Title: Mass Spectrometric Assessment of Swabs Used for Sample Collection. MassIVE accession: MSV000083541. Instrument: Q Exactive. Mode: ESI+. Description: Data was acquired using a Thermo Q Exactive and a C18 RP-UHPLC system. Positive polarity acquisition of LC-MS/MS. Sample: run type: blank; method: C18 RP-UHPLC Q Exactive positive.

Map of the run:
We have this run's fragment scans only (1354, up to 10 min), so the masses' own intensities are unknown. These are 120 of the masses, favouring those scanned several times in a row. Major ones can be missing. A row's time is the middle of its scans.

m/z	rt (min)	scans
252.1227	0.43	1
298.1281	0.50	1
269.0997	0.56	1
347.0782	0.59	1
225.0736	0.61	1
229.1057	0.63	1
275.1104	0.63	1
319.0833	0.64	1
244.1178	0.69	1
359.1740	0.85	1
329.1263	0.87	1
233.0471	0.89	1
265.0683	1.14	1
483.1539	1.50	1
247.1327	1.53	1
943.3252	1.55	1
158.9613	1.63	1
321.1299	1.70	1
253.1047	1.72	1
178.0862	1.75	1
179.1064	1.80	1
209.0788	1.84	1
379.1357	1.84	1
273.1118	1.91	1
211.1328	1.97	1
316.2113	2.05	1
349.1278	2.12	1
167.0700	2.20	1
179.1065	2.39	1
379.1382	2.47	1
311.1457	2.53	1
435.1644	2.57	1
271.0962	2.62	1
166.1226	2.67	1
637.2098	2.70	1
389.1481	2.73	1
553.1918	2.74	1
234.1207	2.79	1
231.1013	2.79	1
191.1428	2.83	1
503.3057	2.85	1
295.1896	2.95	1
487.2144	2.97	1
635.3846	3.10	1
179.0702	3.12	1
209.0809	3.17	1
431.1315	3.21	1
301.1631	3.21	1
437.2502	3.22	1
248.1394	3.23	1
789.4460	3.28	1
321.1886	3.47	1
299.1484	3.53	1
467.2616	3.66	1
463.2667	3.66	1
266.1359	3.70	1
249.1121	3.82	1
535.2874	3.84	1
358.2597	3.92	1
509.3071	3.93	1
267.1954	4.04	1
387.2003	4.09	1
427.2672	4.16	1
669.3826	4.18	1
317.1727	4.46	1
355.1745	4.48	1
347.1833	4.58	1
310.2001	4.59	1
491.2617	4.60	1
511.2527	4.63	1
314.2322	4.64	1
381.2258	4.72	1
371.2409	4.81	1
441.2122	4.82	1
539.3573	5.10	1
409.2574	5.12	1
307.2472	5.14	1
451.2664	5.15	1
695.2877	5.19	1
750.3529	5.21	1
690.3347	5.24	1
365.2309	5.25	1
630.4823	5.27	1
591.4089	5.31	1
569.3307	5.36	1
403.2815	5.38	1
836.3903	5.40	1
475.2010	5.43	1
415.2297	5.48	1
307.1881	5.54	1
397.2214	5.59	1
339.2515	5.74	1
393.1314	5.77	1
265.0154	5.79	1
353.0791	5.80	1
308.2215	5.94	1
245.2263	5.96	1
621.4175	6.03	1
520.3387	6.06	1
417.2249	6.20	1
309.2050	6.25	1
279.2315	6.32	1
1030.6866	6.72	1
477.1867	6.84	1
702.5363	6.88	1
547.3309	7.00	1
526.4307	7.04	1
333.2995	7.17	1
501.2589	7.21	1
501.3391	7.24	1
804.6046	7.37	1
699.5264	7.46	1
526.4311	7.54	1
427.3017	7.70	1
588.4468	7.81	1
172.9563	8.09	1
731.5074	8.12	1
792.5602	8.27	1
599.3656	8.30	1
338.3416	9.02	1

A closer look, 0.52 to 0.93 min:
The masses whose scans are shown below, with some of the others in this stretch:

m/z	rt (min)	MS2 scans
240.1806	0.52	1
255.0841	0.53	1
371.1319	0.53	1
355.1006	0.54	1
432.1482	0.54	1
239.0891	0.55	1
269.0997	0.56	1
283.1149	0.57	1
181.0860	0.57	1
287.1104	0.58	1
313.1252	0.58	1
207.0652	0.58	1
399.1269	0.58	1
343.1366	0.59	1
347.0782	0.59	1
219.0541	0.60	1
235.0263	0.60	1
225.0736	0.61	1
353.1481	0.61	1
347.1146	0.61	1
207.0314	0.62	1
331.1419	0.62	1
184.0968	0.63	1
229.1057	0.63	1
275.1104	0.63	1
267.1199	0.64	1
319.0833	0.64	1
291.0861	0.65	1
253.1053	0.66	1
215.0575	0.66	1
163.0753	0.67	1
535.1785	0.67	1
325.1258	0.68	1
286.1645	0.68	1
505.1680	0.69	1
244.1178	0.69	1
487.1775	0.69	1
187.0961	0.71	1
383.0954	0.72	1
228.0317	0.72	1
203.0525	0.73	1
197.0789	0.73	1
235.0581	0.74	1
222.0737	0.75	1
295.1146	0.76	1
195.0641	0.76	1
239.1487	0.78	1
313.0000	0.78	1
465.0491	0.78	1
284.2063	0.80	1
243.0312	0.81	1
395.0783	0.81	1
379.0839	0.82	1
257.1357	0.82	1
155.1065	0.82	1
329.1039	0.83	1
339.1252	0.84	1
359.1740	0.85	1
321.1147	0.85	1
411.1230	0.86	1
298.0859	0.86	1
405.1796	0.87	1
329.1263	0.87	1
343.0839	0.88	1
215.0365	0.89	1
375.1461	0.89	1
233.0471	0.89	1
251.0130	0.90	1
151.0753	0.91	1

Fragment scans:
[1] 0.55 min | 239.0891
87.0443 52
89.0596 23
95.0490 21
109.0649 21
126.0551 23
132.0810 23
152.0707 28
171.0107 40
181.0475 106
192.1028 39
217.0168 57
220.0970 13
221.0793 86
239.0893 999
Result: Ion formula probably C10H16NaO5+. Confidence 0.60.
Peak assignments:
239.0893 C10H16NaO5+ (precursor)
221.0793 C10H14NaO4+ loss of H2O
181.0475 C7H10NaO4+ loss of C3H6O
109.0649 C7H9O+
95.0490 C6H7O+
89.0596 C4H9O2+
87.0443 C4H7O2+

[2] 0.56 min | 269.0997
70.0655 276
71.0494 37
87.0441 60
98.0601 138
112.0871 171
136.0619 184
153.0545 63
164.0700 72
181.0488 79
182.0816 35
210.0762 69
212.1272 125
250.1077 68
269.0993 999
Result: Small ions: 136.0619 C5H6N5+, 112.0871 C5H10N3+, 98.0601 C5H8NO+, 87.0441 C4H7O2+, 71.0494 C4H7O+, 70.0655 C4H8N+. Possible markers: 136.0619 (protonated adenine), 70.0655 (proline immonium).

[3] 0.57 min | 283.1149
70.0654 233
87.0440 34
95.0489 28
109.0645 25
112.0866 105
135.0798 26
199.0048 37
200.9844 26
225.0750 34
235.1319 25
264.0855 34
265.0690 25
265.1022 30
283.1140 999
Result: Formula candidates: C10H15N6O4+ 0.80. The first would be C10H14N6O4 as [M+H]+. If C10H15N6O4+: assigned ions: 112.0866 C5H10N3+, 95.0489 C6H7O+, 87.0440 C4H7O2+, 70.0654 C4H8N+.

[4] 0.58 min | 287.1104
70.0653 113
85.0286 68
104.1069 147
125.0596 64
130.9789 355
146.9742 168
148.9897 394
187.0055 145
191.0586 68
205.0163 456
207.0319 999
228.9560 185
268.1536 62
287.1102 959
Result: Small ions: 125.0596 C7H9O2+, 104.1069 C5H14NO+, 85.0286 C4H5O2+, 70.0653 C4H8N+.

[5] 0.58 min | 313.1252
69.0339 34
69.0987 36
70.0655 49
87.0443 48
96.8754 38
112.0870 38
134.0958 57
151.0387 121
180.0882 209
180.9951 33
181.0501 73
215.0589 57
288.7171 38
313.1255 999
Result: Small ions: 112.0870 C5H10N3+, 87.0443 C4H7O2+, 70.0655 C4H8N+, 69.0339 C4H5O+. Possible markers: 70.0655 (proline immonium). Formula candidates: C11H17N6O5+ 0.13.

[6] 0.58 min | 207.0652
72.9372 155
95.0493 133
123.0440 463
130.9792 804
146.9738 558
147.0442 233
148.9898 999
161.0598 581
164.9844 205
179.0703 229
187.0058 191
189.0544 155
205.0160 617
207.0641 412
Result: Ion formula probably C11H11O4+.

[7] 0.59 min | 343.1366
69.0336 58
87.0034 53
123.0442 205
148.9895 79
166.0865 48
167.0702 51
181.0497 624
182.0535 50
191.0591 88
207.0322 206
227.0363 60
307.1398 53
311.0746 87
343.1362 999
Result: Small ions: 123.0442 C7H7O2+, 69.0336 C4H5O+.

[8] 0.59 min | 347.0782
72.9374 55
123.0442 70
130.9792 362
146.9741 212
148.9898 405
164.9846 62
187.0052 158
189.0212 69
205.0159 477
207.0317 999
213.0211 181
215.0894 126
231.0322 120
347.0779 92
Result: Ion formula probably C17H16ClN2O4+. Confidence 0.51.
Peak assignments:
347.0779 C17H16ClN2O4+ (precursor)
231.0322 C12H8ClN2O+
213.0211 C12H6ClN2+
207.0317 C10H8ClN2O+
205.0159 C10H6ClN2O+
189.0212 C10H6ClN2+
123.0442 C7H7O2+

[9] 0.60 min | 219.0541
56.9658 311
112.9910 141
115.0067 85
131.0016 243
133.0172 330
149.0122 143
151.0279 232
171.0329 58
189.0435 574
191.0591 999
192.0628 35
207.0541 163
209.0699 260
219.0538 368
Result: Probably not a sample metabolite as such: calcium adduct ion, CaC7H15O5+. Confidence 0.96.

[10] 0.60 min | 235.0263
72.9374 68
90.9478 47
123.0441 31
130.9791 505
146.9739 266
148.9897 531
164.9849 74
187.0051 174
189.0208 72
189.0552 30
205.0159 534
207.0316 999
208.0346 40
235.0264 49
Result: Probably not a sample metabolite as such: iron adduct ion, FeC7H15O5+. Confidence 0.87.

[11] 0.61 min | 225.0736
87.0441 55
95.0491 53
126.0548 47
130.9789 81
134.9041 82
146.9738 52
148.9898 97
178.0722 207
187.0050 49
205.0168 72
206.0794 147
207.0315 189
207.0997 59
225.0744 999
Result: Ion formula probably C9H14NaO5+. This spectrum alone may not be enough to confirm it.

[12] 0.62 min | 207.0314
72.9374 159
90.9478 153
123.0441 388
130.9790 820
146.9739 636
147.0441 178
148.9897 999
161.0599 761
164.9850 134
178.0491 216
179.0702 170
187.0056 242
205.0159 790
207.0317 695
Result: Probably not a sample metabolite as such: iron adduct ion, FeC6H15O4+. Confidence 0.92.

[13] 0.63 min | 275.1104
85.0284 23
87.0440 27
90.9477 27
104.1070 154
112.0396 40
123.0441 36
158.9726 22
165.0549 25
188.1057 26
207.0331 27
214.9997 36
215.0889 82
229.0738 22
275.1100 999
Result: Losses from the precursor: C2H4O2 to 215.0889. Small ions: 123.0441 C7H7O2+, 112.0396 C5H6NO2+, 104.1070 C5H14NO+, 87.0440 C4H7O2+, 85.0284 C4H5O2+. Possible markers: 104.1070 (choline).

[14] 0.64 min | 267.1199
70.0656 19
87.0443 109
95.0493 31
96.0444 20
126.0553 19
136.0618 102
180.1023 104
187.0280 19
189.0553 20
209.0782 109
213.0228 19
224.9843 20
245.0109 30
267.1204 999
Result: Small ions: 136.0618 C5H6N5+, 96.0444 C5H6NO+, 95.0493 C6H7O+, 87.0443 C4H7O2+, 70.0656 C4H8N+. Possible markers: 136.0618 (protonated adenine), 70.0656 (proline immonium).

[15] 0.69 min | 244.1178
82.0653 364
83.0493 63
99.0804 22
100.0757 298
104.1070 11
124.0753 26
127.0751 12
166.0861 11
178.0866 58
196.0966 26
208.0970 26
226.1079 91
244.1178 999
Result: Composition C11H18NO5+; not identified further. Confidence 1.00.
Peak assignments:
244.1178 C11H18NO5+ (precursor)
226.1079 C11H16NO4+ loss of H2O
208.0970 C11H14NO3+ loss of 2 H2O
196.0966 C10H14NO3+ loss of CH4O2
178.0866 C10H12NO2+
124.0753 C7H10NO+
100.0757 C5H10NO+
99.0804 C6H11O+
83.0493 C5H7O+
82.0653 C5H8N+

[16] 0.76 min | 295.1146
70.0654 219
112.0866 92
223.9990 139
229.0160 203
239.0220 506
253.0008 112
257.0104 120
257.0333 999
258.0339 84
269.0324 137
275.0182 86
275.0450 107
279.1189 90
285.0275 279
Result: Small ions: 112.0866 C5H10N3+, 70.0654 C4H8N+. Possible markers: 70.0654 (proline immonium).

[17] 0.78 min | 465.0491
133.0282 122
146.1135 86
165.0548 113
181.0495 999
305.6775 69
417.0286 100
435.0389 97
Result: Formula candidates: C21H13N4O7S+ 0.08.

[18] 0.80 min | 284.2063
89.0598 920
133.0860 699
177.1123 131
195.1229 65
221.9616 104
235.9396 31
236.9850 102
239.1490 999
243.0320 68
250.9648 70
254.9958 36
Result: Tentatively 3,6,9,12,15-Pentaoxaheptadecan-1-ol, CCOCCOCCOCCOCCOCCO (C12H26O6, [M+NH4]+). Confidence 0.53. Likely class: Organooxygen compounds.
Peak assignments:
239.1490 C10H23O6+ loss of C2H7N
195.1229 C8H19O5+ loss of C4H11NO
133.0860 C6H13O3+
89.0598 C4H9O2+
Structure candidates for C12H26O6 [M+NH4]+, most likely first:
3,6,9,12,15-Pentaoxaheptadecan-1-ol, CCOCCOCCOCCOCCOCCO, p=53%
not listed, p=47%

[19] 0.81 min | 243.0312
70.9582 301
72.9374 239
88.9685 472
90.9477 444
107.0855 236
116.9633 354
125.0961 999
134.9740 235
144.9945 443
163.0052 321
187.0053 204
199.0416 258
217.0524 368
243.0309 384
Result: Probably not a sample metabolite as such: iron adduct ion, FeC9H15O4+. Confidence 0.90.

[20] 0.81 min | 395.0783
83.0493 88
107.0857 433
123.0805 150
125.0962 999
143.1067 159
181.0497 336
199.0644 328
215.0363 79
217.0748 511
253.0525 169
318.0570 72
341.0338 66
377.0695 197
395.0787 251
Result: Small ions: 143.1067 C8H15O2+, 125.0962 C8H13O+, 123.0805 C8H11O+, 107.0857 C8H11+, 83.0493 C5H7O+. Formula candidates: C17H16N4NaO4S+ 0.10.

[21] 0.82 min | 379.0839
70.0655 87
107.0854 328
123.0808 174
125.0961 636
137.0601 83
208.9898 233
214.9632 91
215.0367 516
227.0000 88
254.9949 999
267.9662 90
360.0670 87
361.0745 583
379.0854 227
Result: Losses from the precursor: H2O to 361.0745. Small ions: 137.0601 C8H9O2+, 125.0961 C8H13O+, 123.0808 C8H11O+, 107.0854 C8H11+, 70.0655 C4H8N+. Formula candidates: C21H16ClN2O3+ 0.24.

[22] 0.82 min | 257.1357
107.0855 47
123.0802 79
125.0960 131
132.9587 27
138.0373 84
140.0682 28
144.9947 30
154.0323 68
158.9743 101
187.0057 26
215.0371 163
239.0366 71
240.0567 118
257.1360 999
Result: Small ions: 107.0855 C8H11+.

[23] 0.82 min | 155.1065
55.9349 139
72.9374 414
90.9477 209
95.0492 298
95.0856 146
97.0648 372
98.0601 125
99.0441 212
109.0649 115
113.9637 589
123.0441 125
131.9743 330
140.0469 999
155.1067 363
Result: Ion C9H15O2+, likely [M+H]+ of C9H14O2; structure open. Some main peaks are unassigned, so the spectrum may be mixed.

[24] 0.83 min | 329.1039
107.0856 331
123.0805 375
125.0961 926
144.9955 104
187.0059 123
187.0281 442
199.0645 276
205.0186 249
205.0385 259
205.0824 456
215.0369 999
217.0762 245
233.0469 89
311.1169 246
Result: Small ions: 125.0961 C8H13O+, 123.0805 C8H11O+, 107.0856 C8H11+.

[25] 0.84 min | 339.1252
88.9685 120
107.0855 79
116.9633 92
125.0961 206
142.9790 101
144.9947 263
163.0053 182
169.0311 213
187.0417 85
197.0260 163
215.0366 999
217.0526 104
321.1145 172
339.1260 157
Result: Probably not a sample metabolite as such: iron adduct ion, FeC16H27O4+. Confidence 0.82.

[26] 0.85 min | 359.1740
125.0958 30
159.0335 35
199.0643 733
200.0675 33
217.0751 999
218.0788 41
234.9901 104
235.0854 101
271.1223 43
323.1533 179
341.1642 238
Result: Losses from the precursor: H2O to 341.1642, 2 H2O to 323.1533. Formula candidates: C14H33O6P2+ 0.64; C15H27N4O4S+ 0.17. The first would be C14H32O6P2 as [M+H]+. If C14H33O6P2+: fragment formulas: 341.1642 C14H31O5P2+, 323.1533 C14H29O4P2+, 271.1223 C10H25O4P2+, 235.0854 C6H21O5P2+, 217.0751 C6H19O4P2+, 199.0643 C6H17O3P2+.

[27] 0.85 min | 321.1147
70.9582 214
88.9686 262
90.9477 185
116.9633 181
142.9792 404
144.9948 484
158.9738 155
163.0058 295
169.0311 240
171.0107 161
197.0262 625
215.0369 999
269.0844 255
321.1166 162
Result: Probably not a sample metabolite as such: iron adduct ion, FeC16H25O3+. Confidence 0.92.

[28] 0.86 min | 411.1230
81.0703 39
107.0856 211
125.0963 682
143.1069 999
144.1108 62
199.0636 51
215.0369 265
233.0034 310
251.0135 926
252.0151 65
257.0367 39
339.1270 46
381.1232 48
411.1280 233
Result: Small ions: 143.1069 C8H15O2+, 125.0963 C8H13O+, 107.0856 C8H11+.

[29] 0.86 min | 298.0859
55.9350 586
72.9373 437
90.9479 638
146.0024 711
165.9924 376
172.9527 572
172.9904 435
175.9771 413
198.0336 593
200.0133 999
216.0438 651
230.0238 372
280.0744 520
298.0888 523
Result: Probably not a sample metabolite as such: iron adduct ion, FeC12H19N4Na+. Confidence 0.91.

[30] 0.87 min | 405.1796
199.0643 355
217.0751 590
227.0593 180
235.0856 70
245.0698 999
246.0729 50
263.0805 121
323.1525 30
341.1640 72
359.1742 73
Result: Formula candidates: C16H29N4O6S+ 0.34.

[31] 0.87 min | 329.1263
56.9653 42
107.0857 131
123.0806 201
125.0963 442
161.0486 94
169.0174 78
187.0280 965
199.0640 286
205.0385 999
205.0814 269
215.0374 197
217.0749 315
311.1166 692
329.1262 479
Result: Losses from the precursor: H2O to 311.1166. Small ions: 125.0963 C8H13O+, 123.0806 C8H11O+, 107.0857 C8H11+.

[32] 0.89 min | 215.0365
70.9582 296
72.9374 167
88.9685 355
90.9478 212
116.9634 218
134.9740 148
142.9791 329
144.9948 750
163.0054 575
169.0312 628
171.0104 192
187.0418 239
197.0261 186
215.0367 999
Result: Probably not a sample metabolite as such: iron adduct ion, FeC8H15O3+. Confidence 0.95.

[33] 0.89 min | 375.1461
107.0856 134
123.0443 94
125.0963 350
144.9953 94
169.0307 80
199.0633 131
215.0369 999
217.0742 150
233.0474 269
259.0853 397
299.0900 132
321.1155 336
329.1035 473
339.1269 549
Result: Losses from the precursor: C2H6O to 329.1035, 3 H2O to 321.1155. Small ions: 125.0963 C8H13O+, 123.0443 C7H7O2+, 107.0856 C8H11+.

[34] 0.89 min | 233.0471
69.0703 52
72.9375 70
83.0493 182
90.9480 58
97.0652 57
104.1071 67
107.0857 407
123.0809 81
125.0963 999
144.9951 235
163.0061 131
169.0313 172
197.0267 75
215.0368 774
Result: Probably not a sample metabolite as such: iron adduct ion, FeC8H17O4+. Confidence 0.74.

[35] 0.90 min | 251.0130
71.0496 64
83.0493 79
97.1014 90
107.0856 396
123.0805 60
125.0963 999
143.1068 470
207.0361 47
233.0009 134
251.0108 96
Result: Unassigned.

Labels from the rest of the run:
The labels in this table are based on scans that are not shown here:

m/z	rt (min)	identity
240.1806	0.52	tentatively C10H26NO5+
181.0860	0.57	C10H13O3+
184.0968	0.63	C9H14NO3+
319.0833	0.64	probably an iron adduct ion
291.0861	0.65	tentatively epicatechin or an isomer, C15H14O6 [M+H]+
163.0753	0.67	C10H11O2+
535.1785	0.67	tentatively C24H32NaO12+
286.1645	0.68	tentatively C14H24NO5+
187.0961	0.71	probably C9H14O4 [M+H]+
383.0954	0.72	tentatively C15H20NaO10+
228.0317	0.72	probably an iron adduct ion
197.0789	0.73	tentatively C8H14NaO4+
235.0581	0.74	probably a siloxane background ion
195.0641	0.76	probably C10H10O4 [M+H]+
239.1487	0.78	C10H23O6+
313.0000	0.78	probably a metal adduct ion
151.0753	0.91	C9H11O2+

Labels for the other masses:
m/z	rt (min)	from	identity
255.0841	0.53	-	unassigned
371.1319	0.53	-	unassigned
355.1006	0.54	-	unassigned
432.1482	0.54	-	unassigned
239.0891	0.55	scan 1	tentatively C10H16NaO5+
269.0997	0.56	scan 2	unassigned
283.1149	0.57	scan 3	unassigned
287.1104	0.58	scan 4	unassigned
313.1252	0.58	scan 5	unassigned
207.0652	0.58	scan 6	tentatively C11H11O4+
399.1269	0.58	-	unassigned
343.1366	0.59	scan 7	unassigned
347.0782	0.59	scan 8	tentatively C17H16ClN2O4+
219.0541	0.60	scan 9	probably a calcium adduct ion
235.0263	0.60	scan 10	probably an iron adduct ion
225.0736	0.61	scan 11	tentatively C9H14NaO5+
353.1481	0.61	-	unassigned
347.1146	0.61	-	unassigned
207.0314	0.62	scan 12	probably an iron adduct ion
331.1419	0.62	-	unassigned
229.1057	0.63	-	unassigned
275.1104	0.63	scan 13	unassigned
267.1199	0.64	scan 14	unassigned
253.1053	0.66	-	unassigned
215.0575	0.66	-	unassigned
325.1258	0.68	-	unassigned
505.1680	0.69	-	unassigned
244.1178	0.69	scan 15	C11H18NO5+
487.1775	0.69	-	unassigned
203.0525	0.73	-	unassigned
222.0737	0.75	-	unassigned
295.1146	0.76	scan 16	unassigned
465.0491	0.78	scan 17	unassigned
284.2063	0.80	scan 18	tentatively 3,6,9,12,15-Pentaoxaheptadecan-1-ol, C12H26O6 [M+NH4]+, usually a lab contaminant
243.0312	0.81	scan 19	probably an iron adduct ion
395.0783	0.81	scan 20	unassigned
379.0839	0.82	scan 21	unassigned
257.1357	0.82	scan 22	unassigned
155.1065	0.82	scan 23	probably C9H14O2 [M+H]+ (the spectrum may be mixed)
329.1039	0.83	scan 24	unassigned
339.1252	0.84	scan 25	probably an iron adduct ion
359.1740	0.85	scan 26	unassigned
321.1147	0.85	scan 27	probably an iron adduct ion
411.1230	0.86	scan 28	unassigned
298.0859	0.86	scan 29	probably an iron adduct ion
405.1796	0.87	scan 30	unassigned
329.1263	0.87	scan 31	unassigned
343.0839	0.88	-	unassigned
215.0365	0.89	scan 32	probably an iron adduct ion
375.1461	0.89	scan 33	unassigned
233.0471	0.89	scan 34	probably an iron adduct ion
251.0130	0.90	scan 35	unassigned